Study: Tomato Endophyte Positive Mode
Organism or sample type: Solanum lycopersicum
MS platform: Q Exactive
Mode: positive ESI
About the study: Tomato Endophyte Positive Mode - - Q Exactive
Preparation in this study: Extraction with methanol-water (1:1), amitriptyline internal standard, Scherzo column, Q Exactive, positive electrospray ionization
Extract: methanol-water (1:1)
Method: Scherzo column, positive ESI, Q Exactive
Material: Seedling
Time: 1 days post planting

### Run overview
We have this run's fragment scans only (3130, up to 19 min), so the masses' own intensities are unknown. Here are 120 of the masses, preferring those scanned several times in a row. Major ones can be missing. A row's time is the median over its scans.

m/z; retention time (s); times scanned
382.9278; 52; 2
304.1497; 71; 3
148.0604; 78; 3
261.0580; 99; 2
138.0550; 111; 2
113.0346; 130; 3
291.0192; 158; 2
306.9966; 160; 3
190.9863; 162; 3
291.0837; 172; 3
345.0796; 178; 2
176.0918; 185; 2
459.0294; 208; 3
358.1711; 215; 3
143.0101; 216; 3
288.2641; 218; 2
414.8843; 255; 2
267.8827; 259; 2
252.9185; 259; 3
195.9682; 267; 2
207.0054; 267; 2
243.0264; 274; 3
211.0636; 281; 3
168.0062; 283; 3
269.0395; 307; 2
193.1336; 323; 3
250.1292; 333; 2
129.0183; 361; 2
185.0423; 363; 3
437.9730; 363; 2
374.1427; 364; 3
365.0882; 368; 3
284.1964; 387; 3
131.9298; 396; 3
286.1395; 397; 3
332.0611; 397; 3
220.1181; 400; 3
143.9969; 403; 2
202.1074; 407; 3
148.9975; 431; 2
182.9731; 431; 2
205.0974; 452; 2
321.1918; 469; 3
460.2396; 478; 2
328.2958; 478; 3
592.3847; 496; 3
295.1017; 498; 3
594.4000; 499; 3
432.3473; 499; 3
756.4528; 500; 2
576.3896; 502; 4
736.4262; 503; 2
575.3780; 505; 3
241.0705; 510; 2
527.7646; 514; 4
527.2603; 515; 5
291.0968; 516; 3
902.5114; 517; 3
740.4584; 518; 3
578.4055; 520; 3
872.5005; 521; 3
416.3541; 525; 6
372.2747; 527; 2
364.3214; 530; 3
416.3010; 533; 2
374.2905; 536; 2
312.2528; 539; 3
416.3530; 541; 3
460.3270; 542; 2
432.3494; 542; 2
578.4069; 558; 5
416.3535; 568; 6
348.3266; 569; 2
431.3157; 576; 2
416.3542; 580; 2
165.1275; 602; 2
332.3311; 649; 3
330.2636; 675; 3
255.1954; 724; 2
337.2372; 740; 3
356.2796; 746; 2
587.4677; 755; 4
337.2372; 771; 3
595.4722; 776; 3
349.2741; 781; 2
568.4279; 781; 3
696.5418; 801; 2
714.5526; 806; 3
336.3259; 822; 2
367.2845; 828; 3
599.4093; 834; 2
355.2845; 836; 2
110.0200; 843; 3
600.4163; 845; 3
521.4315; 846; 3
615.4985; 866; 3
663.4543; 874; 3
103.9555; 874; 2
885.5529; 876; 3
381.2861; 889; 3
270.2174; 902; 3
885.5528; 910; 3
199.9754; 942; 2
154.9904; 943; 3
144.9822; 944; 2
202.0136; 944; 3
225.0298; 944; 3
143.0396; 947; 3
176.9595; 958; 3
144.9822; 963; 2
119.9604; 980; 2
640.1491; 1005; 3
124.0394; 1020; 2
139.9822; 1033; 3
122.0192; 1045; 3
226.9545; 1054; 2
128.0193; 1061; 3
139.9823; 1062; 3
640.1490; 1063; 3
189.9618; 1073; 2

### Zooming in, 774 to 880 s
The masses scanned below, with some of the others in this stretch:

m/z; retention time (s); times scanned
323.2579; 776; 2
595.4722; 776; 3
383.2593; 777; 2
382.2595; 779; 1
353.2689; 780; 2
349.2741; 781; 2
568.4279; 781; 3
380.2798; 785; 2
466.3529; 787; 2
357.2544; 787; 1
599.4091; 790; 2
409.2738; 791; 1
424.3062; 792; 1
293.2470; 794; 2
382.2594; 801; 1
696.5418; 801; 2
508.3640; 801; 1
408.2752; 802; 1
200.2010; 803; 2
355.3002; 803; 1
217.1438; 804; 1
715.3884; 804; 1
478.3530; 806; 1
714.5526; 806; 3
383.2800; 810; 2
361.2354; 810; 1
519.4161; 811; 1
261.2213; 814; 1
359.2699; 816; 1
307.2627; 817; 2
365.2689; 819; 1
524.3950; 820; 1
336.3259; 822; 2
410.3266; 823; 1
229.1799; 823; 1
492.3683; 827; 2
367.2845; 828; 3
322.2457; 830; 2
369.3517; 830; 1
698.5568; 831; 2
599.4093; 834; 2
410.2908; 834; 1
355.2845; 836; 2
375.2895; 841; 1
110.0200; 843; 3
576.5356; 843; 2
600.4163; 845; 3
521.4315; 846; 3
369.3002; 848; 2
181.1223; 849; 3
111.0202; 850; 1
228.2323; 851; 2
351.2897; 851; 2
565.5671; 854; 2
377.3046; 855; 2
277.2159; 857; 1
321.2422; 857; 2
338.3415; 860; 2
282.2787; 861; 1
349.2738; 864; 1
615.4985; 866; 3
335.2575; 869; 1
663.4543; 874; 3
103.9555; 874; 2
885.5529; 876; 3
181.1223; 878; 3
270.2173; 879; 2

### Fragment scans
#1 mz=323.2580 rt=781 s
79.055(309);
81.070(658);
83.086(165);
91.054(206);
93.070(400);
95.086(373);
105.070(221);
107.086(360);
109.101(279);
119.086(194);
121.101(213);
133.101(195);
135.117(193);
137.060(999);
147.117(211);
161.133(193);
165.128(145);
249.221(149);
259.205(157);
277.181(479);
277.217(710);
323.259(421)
Ion formula C20H35O3+; adduct and structure open.
Peak formulas, by exact mass: m/z 323.259 C20H35O3+ (precursor) | m/z 277.217 C18H29O2+ (loss of C2H6O) | m/z 259.205 C18H27O+ | m/z 249.221 C17H29O+ (loss of C3H6O2) | m/z 165.128 C11H17O+ | m/z 161.133 C12H17+ | m/z 147.117 C11H15+ | m/z 137.060 C8H9O2+ | m/z 135.117 C10H15+ | m/z 133.101 C10H13+ | m/z 121.101 C9H13+ | m/z 119.086 C9H11+ | m/z 109.101 C8H13+ | m/z 107.086 C8H11+ | m/z 105.070 C8H9+ | m/z 95.086 C7H11+ | m/z 93.070 C7H9+ | m/z 91.054 C7H7+ | m/z 83.086 C6H11+ | m/z 81.070 C6H9+ | m/z 79.055 C6H7+

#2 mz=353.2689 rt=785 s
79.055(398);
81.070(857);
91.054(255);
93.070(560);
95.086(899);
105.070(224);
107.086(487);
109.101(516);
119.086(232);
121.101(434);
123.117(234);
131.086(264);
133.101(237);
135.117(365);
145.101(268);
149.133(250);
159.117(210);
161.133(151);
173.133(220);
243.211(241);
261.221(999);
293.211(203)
[M+H]+ of MG 18:3, C21H36O4.
Peak formulas, by exact mass: m/z 293.211 C18H29O3+ (loss of C3H8O) | m/z 261.221 C18H29O+ (loss of C3H8O3) | m/z 243.211 C18H27+ | m/z 173.133 C13H17+ | m/z 161.133 C12H17+ | m/z 159.117 C12H15+ | m/z 149.133 C11H17+ | m/z 145.101 C11H13+ | m/z 135.117 C10H15+ | m/z 133.101 C10H13+ | m/z 131.086 C10H11+ | m/z 123.117 C9H15+ | m/z 121.101 C9H13+ | m/z 119.086 C9H11+ | m/z 109.101 C8H13+ | m/z 107.086 C8H11+ | m/z 105.070 C8H9+ | m/z 95.086 C7H11+ | m/z 93.070 C7H9+ | m/z 91.054 C7H7+ | m/z 81.070 C6H9+ | m/z 79.055 C6H7+

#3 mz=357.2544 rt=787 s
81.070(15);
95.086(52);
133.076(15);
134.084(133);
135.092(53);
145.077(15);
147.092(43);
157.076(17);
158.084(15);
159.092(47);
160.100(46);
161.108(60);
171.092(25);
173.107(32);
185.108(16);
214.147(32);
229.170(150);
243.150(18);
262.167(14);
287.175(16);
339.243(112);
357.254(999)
Ion formula C22H33N2O2+; adduct and structure open.
Peak formulas, by exact mass: m/z 357.254 C22H33N2O2+ (precursor) | m/z 339.243 C22H31N2O+ (loss of H2O) | m/z 287.175 C17H23N2O2+ (loss of C5H10) | m/z 243.150 C15H19N2O+ | m/z 229.170 C15H21N2+ | m/z 214.147 C14H18N2+• | m/z 185.108 C12H13N2+ | m/z 173.107 C11H13N2+ | m/z 171.092 C11H11N2+ | m/z 161.108 C10H13N2+ | m/z 160.100 C10H12N2+• | m/z 159.092 C10H11N2+ | m/z 157.076 C10H9N2+ | m/z 147.092 C9H11N2+ | m/z 145.077 C9H9N2+ | m/z 135.092 C8H11N2+ | m/z 134.084 C8H10N2+• | m/z 133.076 C8H9N2+ | m/z 95.086 C7H11+ | m/z 81.070 C6H9+

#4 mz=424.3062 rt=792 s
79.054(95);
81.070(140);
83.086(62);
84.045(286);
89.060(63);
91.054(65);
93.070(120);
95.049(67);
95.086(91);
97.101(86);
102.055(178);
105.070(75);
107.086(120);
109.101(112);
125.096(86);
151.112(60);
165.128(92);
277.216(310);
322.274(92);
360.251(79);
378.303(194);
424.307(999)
Best ion formula, uncertain: C24H42NO5+.
Peak formulas, by exact mass: m/z 424.307 C24H42NO5+ (precursor) | m/z 322.274 C20H36NO2+ | m/z 277.216 C18H29O2+ | m/z 165.128 C11H17O+ | m/z 151.112 C10H15O+ | m/z 125.096 C8H13O+ | m/z 109.101 C8H13+ | m/z 107.086 C8H11+ | m/z 105.070 C8H9+ | m/z 102.055 C4H8NO2+ | m/z 97.101 C7H13+ | m/z 95.086 C7H11+ | m/z 95.049 C6H7O+ | m/z 93.070 C7H9+ | m/z 91.054 C7H7+ | m/z 84.045 C4H6NO+ | m/z 83.086 C6H11+ | m/z 81.070 C6H9+ | m/z 79.054 C6H7+

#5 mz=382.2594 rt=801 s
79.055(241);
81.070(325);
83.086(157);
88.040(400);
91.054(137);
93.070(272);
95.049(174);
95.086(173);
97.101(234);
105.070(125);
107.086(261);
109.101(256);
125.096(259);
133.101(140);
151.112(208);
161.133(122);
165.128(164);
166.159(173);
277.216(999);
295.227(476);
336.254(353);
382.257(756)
Likely formula C21H35NO5 ([M+H]+, ion C21H36NO5+).
Peak formulas, by exact mass: m/z 382.257 C21H36NO5+ (precursor) | m/z 336.254 C20H34NO3+ (loss of CH2O2) | m/z 295.227 C18H31O3+ (loss of C3H5NO2) | m/z 277.216 C18H29O2+ | m/z 166.159 C11H20N+ | m/z 165.128 C11H17O+ | m/z 161.133 C12H17+ | m/z 151.112 C10H15O+ | m/z 133.101 C10H13+ | m/z 125.096 C8H13O+ | m/z 109.101 C8H13+ | m/z 107.086 C8H11+ | m/z 105.070 C8H9+ | m/z 97.101 C7H13+ | m/z 95.086 C7H11+ | m/z 95.049 C6H7O+ | m/z 93.070 C7H9+ | m/z 91.054 C7H7+ | m/z 88.040 C3H6NO2+ | m/z 83.086 C6H11+ | m/z 81.070 C6H9+ | m/z 79.055 C6H7+

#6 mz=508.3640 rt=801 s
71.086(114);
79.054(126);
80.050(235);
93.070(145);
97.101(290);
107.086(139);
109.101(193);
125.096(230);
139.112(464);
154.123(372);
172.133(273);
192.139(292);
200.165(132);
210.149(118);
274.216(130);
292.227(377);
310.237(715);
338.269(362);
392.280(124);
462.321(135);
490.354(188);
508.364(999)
Best ion formula, uncertain: C29H50NO6+.
Peak formulas, by exact mass: m/z 508.364 C29H50NO6+ (precursor) | m/z 490.354 C29H48NO5+ (loss of H2O) | m/z 462.321 C27H44NO5+ (loss of C2H6O) | m/z 392.280 C23H38NO4+ | m/z 338.269 C20H36NO3+ | m/z 310.237 C18H32NO3+ | m/z 292.227 C18H30NO2+ | m/z 274.216 C18H28NO+ | m/z 210.149 C12H20NO2+ | m/z 200.165 C11H22NO2+ | m/z 192.139 C12H18NO+ | m/z 172.133 C9H18NO2+ | m/z 154.123 C9H16NO+ | m/z 139.112 C9H15O+ | m/z 125.096 C8H13O+ | m/z 109.101 C8H13+ | m/z 107.086 C8H11+ | m/z 97.101 C7H13+ | m/z 93.070 C7H9+ | m/z 80.050 C5H6N+ | m/z 79.054 C6H7+ | m/z 71.086 C5H11+

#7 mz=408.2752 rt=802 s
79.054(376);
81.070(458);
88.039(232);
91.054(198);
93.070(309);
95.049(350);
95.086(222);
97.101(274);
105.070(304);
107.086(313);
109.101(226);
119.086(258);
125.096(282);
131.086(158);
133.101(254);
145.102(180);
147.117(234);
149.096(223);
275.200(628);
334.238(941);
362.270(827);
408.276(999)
Ion formula C23H38NO5+; adduct and structure open.
Peak formulas, by exact mass: m/z 408.276 C23H38NO5+ (precursor) | m/z 362.270 C22H36NO3+ (loss of CH2O2) | m/z 334.238 C20H32NO3+ (loss of C3H6O2) | m/z 275.200 C18H27O2+ | m/z 149.096 C10H13O+ | m/z 147.117 C11H15+ | m/z 145.102 C11H13+ | m/z 133.101 C10H13+ | m/z 131.086 C10H11+ | m/z 125.096 C8H13O+ | m/z 119.086 C9H11+ | m/z 109.101 C8H13+ | m/z 107.086 C8H11+ | m/z 105.070 C8H9+ | m/z 97.101 C7H13+ | m/z 95.086 C7H11+ | m/z 95.049 C6H7O+ | m/z 93.070 C7H9+ | m/z 91.054 C7H7+ | m/z 88.039 C3H6NO2+ | m/z 81.070 C6H9+ | m/z 79.054 C6H7+

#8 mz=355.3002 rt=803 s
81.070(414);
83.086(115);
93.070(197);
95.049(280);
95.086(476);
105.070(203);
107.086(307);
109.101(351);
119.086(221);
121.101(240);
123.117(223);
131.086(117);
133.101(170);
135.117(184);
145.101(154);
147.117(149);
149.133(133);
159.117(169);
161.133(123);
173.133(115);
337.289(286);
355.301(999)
Ion formula C25H39O+; adduct and structure open.
Peak formulas, by exact mass: m/z 355.301 C25H39O+ (precursor) | m/z 337.289 C25H37+ (loss of H2O) | m/z 173.133 C13H17+ | m/z 161.133 C12H17+ | m/z 159.117 C12H15+ | m/z 149.133 C11H17+ | m/z 147.117 C11H15+ | m/z 145.101 C11H13+ | m/z 135.117 C10H15+ | m/z 133.101 C10H13+ | m/z 131.086 C10H11+ | m/z 123.117 C9H15+ | m/z 121.101 C9H13+ | m/z 119.086 C9H11+ | m/z 109.101 C8H13+ | m/z 107.086 C8H11+ | m/z 105.070 C8H9+ | m/z 95.086 C7H11+ | m/z 95.049 C6H7O+ | m/z 93.070 C7H9+ | m/z 83.086 C6H11+ | m/z 81.070 C6H9+

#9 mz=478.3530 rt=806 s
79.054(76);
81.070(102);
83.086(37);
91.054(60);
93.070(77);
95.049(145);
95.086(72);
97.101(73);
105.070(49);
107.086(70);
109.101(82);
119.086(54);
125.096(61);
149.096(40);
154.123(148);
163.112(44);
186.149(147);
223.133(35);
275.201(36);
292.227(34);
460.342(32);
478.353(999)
Best ion formula, uncertain: C28H48NO5+.
Peak formulas, by exact mass: m/z 478.353 C28H48NO5+ (precursor) | m/z 460.342 C28H46NO4+ (loss of H2O) | m/z 292.227 C18H30NO2+ | m/z 275.201 C18H27O2+ | m/z 223.133 C13H19O3+ | m/z 186.149 C10H20NO2+ | m/z 163.112 C11H15O+ | m/z 154.123 C9H16NO+ | m/z 149.096 C10H13O+ | m/z 125.096 C8H13O+ | m/z 119.086 C9H11+ | m/z 109.101 C8H13+ | m/z 107.086 C8H11+ | m/z 105.070 C8H9+ | m/z 97.101 C7H13+ | m/z 95.086 C7H11+ | m/z 95.049 C6H7O+ | m/z 93.070 C7H9+ | m/z 91.054 C7H7+ | m/z 83.086 C6H11+ | m/z 81.070 C6H9+ | m/z 79.054 C6H7+

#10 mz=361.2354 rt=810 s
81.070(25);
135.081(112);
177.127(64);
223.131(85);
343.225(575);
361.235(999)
Likely formula C20H34O4 ([M+Na]+, ion C20H34NaO4+).
Peak formulas, by exact mass: m/z 361.235 C20H34NaO4+ (precursor) | m/z 343.225 C20H32NaO3+ (loss of H2O) | m/z 223.131 C11H20NaO3+ | m/z 177.127 C12H17O+ | m/z 135.081 C9H11O+ | m/z 81.070 C6H9+

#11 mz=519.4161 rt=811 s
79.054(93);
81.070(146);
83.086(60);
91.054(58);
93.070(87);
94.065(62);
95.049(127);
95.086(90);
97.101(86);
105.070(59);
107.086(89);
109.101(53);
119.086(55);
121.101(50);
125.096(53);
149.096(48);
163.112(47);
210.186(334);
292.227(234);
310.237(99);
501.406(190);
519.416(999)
Best ion formula, uncertain: C31H55N2O4+.
Peak formulas, by exact mass: m/z 519.416 C31H55N2O4+ (precursor) | m/z 501.406 C31H53N2O3+ (loss of H2O) | m/z 310.237 C18H32NO3+ | m/z 292.227 C18H30NO2+ | m/z 210.186 C13H24NO+ | m/z 163.112 C11H15O+ | m/z 149.096 C10H13O+ | m/z 125.096 C8H13O+ | m/z 121.101 C9H13+ | m/z 119.086 C9H11+ | m/z 109.101 C8H13+ | m/z 107.086 C8H11+ | m/z 105.070 C8H9+ | m/z 97.101 C7H13+ | m/z 95.086 C7H11+ | m/z 95.049 C6H7O+ | m/z 94.065 C6H8N+ | m/z 93.070 C7H9+ | m/z 91.054 C7H7+ | m/z 83.086 C6H11+ | m/z 81.070 C6H9+ | m/z 79.054 C6H7+

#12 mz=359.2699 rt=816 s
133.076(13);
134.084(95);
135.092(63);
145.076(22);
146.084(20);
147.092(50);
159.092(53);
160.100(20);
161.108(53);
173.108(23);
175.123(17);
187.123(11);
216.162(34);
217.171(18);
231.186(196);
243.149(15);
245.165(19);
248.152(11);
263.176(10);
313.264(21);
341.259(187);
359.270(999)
C22H35N2O2+ fits the precursor's mass; [M+H]+ of C22H34N2O2. Structure not assigned.
Peak formulas, by exact mass: m/z 359.270 C22H35N2O2+ (precursor) | m/z 341.259 C22H33N2O+ (loss of H2O) | m/z 313.264 C21H33N2+ (loss of CH2O2) | m/z 263.176 C15H23N2O2+ (loss of C7H12) | m/z 245.165 C15H21N2O+ | m/z 243.149 C15H19N2O+ | m/z 231.186 C15H23N2+ | m/z 217.171 C14H21N2+ | m/z 216.162 C14H20N2+• | m/z 187.123 C12H15N2+ | m/z 175.123 C11H15N2+ | m/z 173.108 C11H13N2+ | m/z 161.108 C10H13N2+ | m/z 160.100 C10H12N2+• | m/z 159.092 C10H11N2+ | m/z 147.092 C9H11N2+ | m/z 146.084 C9H10N2+• | m/z 145.076 C9H9N2+ | m/z 135.092 C8H11N2+ | m/z 134.084 C8H10N2+• | m/z 133.076 C8H9N2+

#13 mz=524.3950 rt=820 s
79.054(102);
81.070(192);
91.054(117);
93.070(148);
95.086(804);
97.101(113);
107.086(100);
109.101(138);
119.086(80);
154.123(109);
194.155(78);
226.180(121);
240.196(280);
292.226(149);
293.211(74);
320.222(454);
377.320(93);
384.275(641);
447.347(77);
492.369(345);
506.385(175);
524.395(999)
Ion formula C30H54NO6+; adduct and structure open.
Peak formulas, by exact mass: m/z 524.395 C30H54NO6+ (precursor) | m/z 506.385 C30H52NO5+ (loss of H2O) | m/z 492.369 C29H50NO5+ (loss of CH4O) | m/z 447.347 C28H47O4+ (loss of C2H7NO2) | m/z 384.275 C21H38NO5+ | m/z 377.320 C28H41+ | m/z 320.222 C19H30NO3+ | m/z 293.211 C18H29O3+ | m/z 292.226 C18H30NO2+ | m/z 240.196 C14H26NO2+ | m/z 226.180 C13H24NO2+ | m/z 194.155 C12H20NO+ | m/z 154.123 C9H16NO+ | m/z 119.086 C9H11+ | m/z 109.101 C8H13+ | m/z 107.086 C8H11+ | m/z 97.101 C7H13+ | m/z 95.086 C7H11+ | m/z 93.070 C7H9+ | m/z 91.054 C7H7+ | m/z 81.070 C6H9+ | m/z 79.054 C6H7+

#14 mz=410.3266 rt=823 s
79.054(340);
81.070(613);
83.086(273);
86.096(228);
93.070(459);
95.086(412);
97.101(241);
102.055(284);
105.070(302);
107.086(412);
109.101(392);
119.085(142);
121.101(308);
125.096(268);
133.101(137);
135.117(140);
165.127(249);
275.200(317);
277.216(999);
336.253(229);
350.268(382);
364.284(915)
Ion formula C24H44NO4+; adduct and structure open.
Peak formulas, by exact mass: m/z 364.284 C22H38NO3+ (loss of C2H6O) | m/z 350.268 C21H36NO3+ (loss of C3H8O) | m/z 336.253 C20H34NO3+ (loss of C4H10O) | m/z 277.216 C18H29O2+ | m/z 165.127 C11H17O+ | m/z 135.117 C10H15+ | m/z 133.101 C10H13+ | m/z 125.096 C8H13O+ | m/z 121.101 C9H13+ | m/z 119.085 C9H11+ | m/z 109.101 C8H13+ | m/z 107.086 C8H11+ | m/z 105.070 C8H9+ | m/z 102.055 C4H8NO2+ | m/z 97.101 C7H13+ | m/z 95.086 C7H11+ | m/z 93.070 C7H9+ | m/z 86.096 C5H12N+ | m/z 83.086 C6H11+ | m/z 81.070 C6H9+ | m/z 79.054 C6H7+

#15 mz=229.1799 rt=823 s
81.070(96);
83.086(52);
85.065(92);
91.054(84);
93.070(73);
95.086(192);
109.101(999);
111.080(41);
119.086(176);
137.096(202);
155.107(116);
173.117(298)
Best ion formula, uncertain: C13H25O3+.
Peak formulas, by exact mass: m/z 173.117 C9H17O3+ (loss of C4H8) | m/z 155.107 C9H15O2+ (loss of C4H10O) | m/z 119.086 C9H11+ | m/z 111.080 C7H11O+ | m/z 109.101 C8H13+ | m/z 95.086 C7H11+ | m/z 93.070 C7H9+ | m/z 91.054 C7H7+ | m/z 85.065 C5H9O+ | m/z 83.086 C6H11+ | m/z 81.070 C6H9+

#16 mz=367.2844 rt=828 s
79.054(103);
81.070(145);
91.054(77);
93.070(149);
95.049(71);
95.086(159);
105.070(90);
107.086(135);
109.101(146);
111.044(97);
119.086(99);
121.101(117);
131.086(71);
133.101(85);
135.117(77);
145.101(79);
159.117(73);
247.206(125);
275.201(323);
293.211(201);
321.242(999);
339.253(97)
Likely formula C22H38O4 ([M+H]+, ion C22H39O4+).
Peak formulas, by exact mass: m/z 339.253 C20H35O4+ (loss of C2H4) | m/z 321.242 C20H33O3+ (loss of C2H6O) | m/z 293.211 C18H29O3+ (loss of C4H10O) | m/z 247.206 C17H27O+ | m/z 159.117 C12H15+ | m/z 145.101 C11H13+ | m/z 135.117 C10H15+ | m/z 133.101 C10H13+ | m/z 131.086 C10H11+ | m/z 121.101 C9H13+ | m/z 119.086 C9H11+ | m/z 111.044 C6H7O2+ | m/z 109.101 C8H13+ | m/z 107.086 C8H11+ | m/z 105.070 C8H9+ | m/z 95.086 C7H11+ | m/z 95.049 C6H7O+ | m/z 93.070 C7H9+ | m/z 91.054 C7H7+ | m/z 81.070 C6H9+ | m/z 79.054 C6H7+

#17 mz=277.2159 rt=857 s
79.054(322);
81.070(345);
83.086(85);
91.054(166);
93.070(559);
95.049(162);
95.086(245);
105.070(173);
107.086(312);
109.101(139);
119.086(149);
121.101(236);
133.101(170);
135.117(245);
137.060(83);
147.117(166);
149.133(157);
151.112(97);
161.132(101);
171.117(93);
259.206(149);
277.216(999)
Ion formula C18H29O2+; adduct and structure open.
Peak formulas, by exact mass: m/z 277.216 C18H29O2+ (precursor) | m/z 259.206 C18H27O+ (loss of H2O) | m/z 161.132 C12H17+ | m/z 151.112 C10H15O+ | m/z 149.133 C11H17+ | m/z 147.117 C11H15+ | m/z 137.060 C8H9O2+ | m/z 135.117 C10H15+ | m/z 133.101 C10H13+ | m/z 121.101 C9H13+ | m/z 119.086 C9H11+ | m/z 109.101 C8H13+ | m/z 107.086 C8H11+ | m/z 105.070 C8H9+ | m/z 95.086 C7H11+ | m/z 95.049 C6H7O+ | m/z 93.070 C7H9+ | m/z 91.054 C7H7+ | m/z 83.086 C6H11+ | m/z 81.070 C6H9+ | m/z 79.054 C6H7+

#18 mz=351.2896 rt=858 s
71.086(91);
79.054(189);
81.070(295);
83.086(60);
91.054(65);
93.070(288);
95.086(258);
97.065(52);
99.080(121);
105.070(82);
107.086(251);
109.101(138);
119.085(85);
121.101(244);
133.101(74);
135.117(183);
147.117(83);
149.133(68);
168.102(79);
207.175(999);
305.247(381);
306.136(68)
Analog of 3,7,11,15-tetramethylhexadeca-1,6,10,14-tetraene-3,5,9-triol (C=CC(C)(O)CC(O)C=C(C)CC(O)C=C(C)CCC=C(C)C); mass difference +28.0313, +C2H4. 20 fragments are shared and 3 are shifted. Ion C22H39O3+, neutral C22H38O3. The scaffold is a hypothesis.
Peak formulas, by exact mass: m/z 305.247 C20H33O2+ (loss of C2H6O) | m/z 207.175 C14H23O+ | m/z 149.133 C11H17+ | m/z 147.117 C11H15+ | m/z 135.117 C10H15+ | m/z 133.101 C10H13+ | m/z 121.101 C9H13+ | m/z 119.085 C9H11+ | m/z 109.101 C8H13+ | m/z 107.086 C8H11+ | m/z 105.070 C8H9+ | m/z 99.080 C6H11O+ | m/z 95.086 C7H11+ | m/z 93.070 C7H9+ | m/z 91.054 C7H7+ | m/z 83.086 C6H11+ | m/z 81.070 C6H9+ | m/z 79.054 C6H7+ | m/z 71.086 C5H11+

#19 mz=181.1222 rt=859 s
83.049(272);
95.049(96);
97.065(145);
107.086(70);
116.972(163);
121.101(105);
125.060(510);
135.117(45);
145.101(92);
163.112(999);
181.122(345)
Likely formula C11H16O2 ([M+H]+, ion C11H17O2+).
Possible structures for C11H16O2 [M+H]+ (probability): 3-methyl-1-(7-oxabicyclo[2.2.1]heptan-2-yl)but-2-en-1-one, CC(C)=CC(=O)C1CC2CCC1O2 10% | 2,2-dimethyl-5,6,7,8-tetrahydro-3H-chromen-4-one, CC1(C)CC(=O)C2=C(CCCC2)O1 6% | CC(C)=CC(=O)CC1CCCC1=O (in silico) 3% | not listed 81%
Peak formulas, by exact mass: m/z 181.122 C11H17O2+ (precursor) | m/z 163.112 C11H15O+ (loss of H2O) | m/z 145.101 C11H13+ (loss of 2 H2O) | m/z 135.117 C10H15+ (loss of CH2O2) | m/z 125.060 C7H9O2+ (loss of C4H8) | m/z 121.101 C9H13+ (loss of C2H4O2) | m/z 107.086 C8H11+ (loss of C3H6O2) | m/z 97.065 C6H9O+ (loss of C5H8O) | m/z 95.049 C6H7O+ (loss of C5H10O) | m/z 83.049 C5H7O+ (loss of C6H10O)

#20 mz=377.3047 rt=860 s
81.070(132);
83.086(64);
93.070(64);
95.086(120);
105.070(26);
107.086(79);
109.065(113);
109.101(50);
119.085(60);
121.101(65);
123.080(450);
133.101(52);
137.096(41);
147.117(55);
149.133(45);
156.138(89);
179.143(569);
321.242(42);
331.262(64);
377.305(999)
Ion formula C24H41O3+; adduct and structure open. Likely class: Fatty Acyls.
Peak formulas, by exact mass: m/z 377.305 C24H41O3+ (precursor) | m/z 331.262 C22H35O2+ (loss of C2H6O) | m/z 321.242 C20H33O3+ (loss of C4H8) | m/z 179.143 C12H19O+ | m/z 149.133 C11H17+ | m/z 147.117 C11H15+ | m/z 137.096 C9H13O+ | m/z 133.101 C10H13+ | m/z 123.080 C8H11O+ | m/z 121.101 C9H13+ | m/z 119.085 C9H11+ | m/z 109.101 C8H13+ | m/z 109.065 C7H9O+ | m/z 107.086 C8H11+ | m/z 105.070 C8H9+ | m/z 95.086 C7H11+ | m/z 93.070 C7H9+ | m/z 83.086 C6H11+ | m/z 81.070 C6H9+

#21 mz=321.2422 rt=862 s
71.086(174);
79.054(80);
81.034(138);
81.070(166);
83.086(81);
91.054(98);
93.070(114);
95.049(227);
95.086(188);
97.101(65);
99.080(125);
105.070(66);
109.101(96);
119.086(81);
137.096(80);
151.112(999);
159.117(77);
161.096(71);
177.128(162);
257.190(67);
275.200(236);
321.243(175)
Likely formula C20H32O3 ([M+H]+, ion C20H33O3+).
Peak formulas, by exact mass: m/z 321.243 C20H33O3+ (precursor) | m/z 275.200 C18H27O2+ (loss of C2H6O) | m/z 257.190 C18H25O+ | m/z 177.128 C12H17O+ | m/z 161.096 C11H13O+ | m/z 159.117 C12H15+ | m/z 151.112 C10H15O+ | m/z 137.096 C9H13O+ | m/z 119.086 C9H11+ | m/z 109.101 C8H13+ | m/z 105.070 C8H9+ | m/z 99.080 C6H11O+ | m/z 97.101 C7H13+ | m/z 95.086 C7H11+ | m/z 95.049 C6H7O+ | m/z 93.070 C7H9+ | m/z 91.054 C7H7+ | m/z 83.086 C6H11+ | m/z 81.070 C6H9+ | m/z 81.034 C5H5O+ | m/z 79.054 C6H7+ | m/z 71.086 C5H11+

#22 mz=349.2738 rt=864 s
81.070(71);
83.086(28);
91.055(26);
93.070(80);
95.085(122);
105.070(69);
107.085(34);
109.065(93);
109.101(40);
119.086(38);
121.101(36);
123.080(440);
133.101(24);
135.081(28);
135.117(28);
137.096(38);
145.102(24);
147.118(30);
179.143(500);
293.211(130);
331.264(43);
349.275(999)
Likely formula C22H36O3 ([M+H]+, ion C22H37O3+).
Possible structures for C22H36O3 [M+H]+ (probability): 12,15-Epoxy-13,14-dimethyleicosa-10,12,14-trienoic acid, CCCCCc1oc(C=CCCCCCCCCC(=O)O)c(C)c1C 27% | not listed 73%
Peak formulas, by exact mass: m/z 349.275 C22H37O3+ (precursor) | m/z 331.264 C22H35O2+ (loss of H2O) | m/z 293.211 C18H29O3+ (loss of C4H8) | m/z 179.143 C12H19O+ | m/z 147.118 C11H15+ | m/z 145.102 C11H13+ | m/z 137.096 C9H13O+ | m/z 135.117 C10H15+ | m/z 135.081 C9H11O+ | m/z 133.101 C10H13+ | m/z 123.080 C8H11O+ | m/z 121.101 C9H13+ | m/z 119.086 C9H11+ | m/z 109.101 C8H13+ | m/z 109.065 C7H9O+ | m/z 107.085 C8H11+ | m/z 105.070 C8H9+ | m/z 95.085 C7H11+ | m/z 93.070 C7H9+ | m/z 91.055 C7H7+ | m/z 83.086 C6H11+ | m/z 81.070 C6H9+

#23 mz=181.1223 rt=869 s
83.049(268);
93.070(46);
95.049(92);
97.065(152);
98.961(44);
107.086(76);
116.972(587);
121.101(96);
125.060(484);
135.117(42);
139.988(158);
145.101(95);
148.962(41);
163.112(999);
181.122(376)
Likely formula C11H16O2 ([M+H]+, ion C11H17O2+).
Possible structures for C11H16O2 [M+H]+ (probability): 3-methyl-1-(7-oxabicyclo[2.2.1]heptan-2-yl)but-2-en-1-one, CC(C)=CC(=O)C1CC2CCC1O2 10% | 2,2-dimethyl-5,6,7,8-tetrahydro-3H-chromen-4-one, CC1(C)CC(=O)C2=C(CCCC2)O1 6% | CC(C)=CC(=O)CC1CCCC1=O (in silico) 3% | not listed 81%
Peak formulas, by exact mass: m/z 181.122 C11H17O2+ (precursor) | m/z 163.112 C11H15O+ (loss of H2O) | m/z 145.101 C11H13+ (loss of 2 H2O) | m/z 135.117 C10H15+ (loss of CH2O2) | m/z 125.060 C7H9O2+ (loss of C4H8) | m/z 121.101 C9H13+ (loss of C2H4O2) | m/z 107.086 C8H11+ (loss of C3H6O2) | m/z 97.065 C6H9O+ (loss of C5H8O) | m/z 95.049 C6H7O+ (loss of C5H10O) | m/z 93.070 C7H9+ (loss of C4H8O2) | m/z 83.049 C5H7O+ (loss of C6H10O)

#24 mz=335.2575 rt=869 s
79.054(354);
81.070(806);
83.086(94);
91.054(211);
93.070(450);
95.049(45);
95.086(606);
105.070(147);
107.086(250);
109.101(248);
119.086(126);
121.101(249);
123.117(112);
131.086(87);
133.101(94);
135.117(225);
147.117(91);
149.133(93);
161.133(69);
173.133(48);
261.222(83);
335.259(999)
Ion formula C21H35O3+; adduct and structure open.
Peak formulas, by exact mass: m/z 335.259 C21H35O3+ (precursor) | m/z 261.222 C18H29O+ (loss of C3H6O2) | m/z 173.133 C13H17+ | m/z 161.133 C12H17+ | m/z 149.133 C11H17+ | m/z 147.117 C11H15+ | m/z 135.117 C10H15+ | m/z 133.101 C10H13+ | m/z 131.086 C10H11+ | m/z 123.117 C9H15+ | m/z 121.101 C9H13+ | m/z 119.086 C9H11+ | m/z 109.101 C8H13+ | m/z 107.086 C8H11+ | m/z 105.070 C8H9+ | m/z 95.086 C7H11+ | m/z 95.049 C6H7O+ | m/z 93.070 C7H9+ | m/z 91.054 C7H7+ | m/z 83.086 C6H11+ | m/z 81.070 C6H9+ | m/z 79.054 C6H7+

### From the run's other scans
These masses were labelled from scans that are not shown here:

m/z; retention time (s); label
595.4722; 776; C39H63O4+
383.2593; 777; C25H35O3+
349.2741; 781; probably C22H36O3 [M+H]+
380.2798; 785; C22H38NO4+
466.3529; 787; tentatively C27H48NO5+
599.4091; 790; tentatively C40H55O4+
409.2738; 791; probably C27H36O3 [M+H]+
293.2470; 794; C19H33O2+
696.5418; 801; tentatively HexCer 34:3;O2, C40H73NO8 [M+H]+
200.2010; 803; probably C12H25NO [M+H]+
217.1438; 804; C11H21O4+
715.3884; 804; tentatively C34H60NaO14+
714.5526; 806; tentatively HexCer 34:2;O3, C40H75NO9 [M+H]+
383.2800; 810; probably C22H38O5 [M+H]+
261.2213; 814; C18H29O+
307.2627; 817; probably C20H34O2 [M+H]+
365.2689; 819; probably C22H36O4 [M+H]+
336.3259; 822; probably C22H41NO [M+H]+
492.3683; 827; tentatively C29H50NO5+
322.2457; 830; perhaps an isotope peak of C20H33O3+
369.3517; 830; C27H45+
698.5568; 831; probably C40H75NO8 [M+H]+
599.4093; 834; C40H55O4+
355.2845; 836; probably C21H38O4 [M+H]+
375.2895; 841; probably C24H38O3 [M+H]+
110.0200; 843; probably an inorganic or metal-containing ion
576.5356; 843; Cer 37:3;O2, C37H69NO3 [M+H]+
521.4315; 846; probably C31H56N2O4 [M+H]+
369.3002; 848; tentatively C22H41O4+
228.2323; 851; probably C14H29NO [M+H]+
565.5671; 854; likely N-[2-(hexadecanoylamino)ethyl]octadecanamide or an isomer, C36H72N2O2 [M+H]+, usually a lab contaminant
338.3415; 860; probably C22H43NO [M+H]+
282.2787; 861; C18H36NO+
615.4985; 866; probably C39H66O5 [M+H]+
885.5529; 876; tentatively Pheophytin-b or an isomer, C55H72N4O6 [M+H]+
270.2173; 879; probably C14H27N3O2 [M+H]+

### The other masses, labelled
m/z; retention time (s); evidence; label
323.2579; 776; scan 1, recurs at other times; C20H35O3+ (perhaps background, or a peak's tail)
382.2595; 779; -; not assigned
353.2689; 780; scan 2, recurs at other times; MG 18:3, C21H36O4 [M+H]+ (perhaps background, or a peak's tail)
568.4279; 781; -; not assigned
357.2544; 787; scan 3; C22H33N2O2+
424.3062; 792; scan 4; tentatively C24H42NO5+
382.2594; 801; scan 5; probably C21H35NO5 [M+H]+
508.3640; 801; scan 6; tentatively C29H50NO6+
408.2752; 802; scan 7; C23H38NO5+
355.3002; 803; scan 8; C25H39O+
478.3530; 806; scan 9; tentatively C28H48NO5+
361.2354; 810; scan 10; probably C20H34O4 [M+Na]+
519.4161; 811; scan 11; tentatively C31H55N2O4+
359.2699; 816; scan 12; probably C22H34N2O2 [M+H]+
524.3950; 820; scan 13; C30H54NO6+
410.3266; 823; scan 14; C24H44NO4+
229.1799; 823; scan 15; tentatively C13H25O3+
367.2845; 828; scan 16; probably C22H38O4 [M+H]+
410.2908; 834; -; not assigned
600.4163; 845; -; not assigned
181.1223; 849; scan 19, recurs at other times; probably C11H16O2 [M+H]+ (perhaps background, or a peak's tail)
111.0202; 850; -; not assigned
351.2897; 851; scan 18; C22H39O3+
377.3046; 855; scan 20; C24H41O3+
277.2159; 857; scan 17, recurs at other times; C18H29O2+ (perhaps background, or a peak's tail)
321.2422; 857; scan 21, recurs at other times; probably C20H32O3 [M+H]+ (perhaps background, or a peak's tail)
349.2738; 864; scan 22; probably C22H36O3 [M+H]+
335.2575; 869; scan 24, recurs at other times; C21H35O3+ (perhaps background, or a peak's tail)
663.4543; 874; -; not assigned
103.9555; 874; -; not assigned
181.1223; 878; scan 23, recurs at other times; probably C11H16O2 [M+H]+ (perhaps background, or a peak's tail)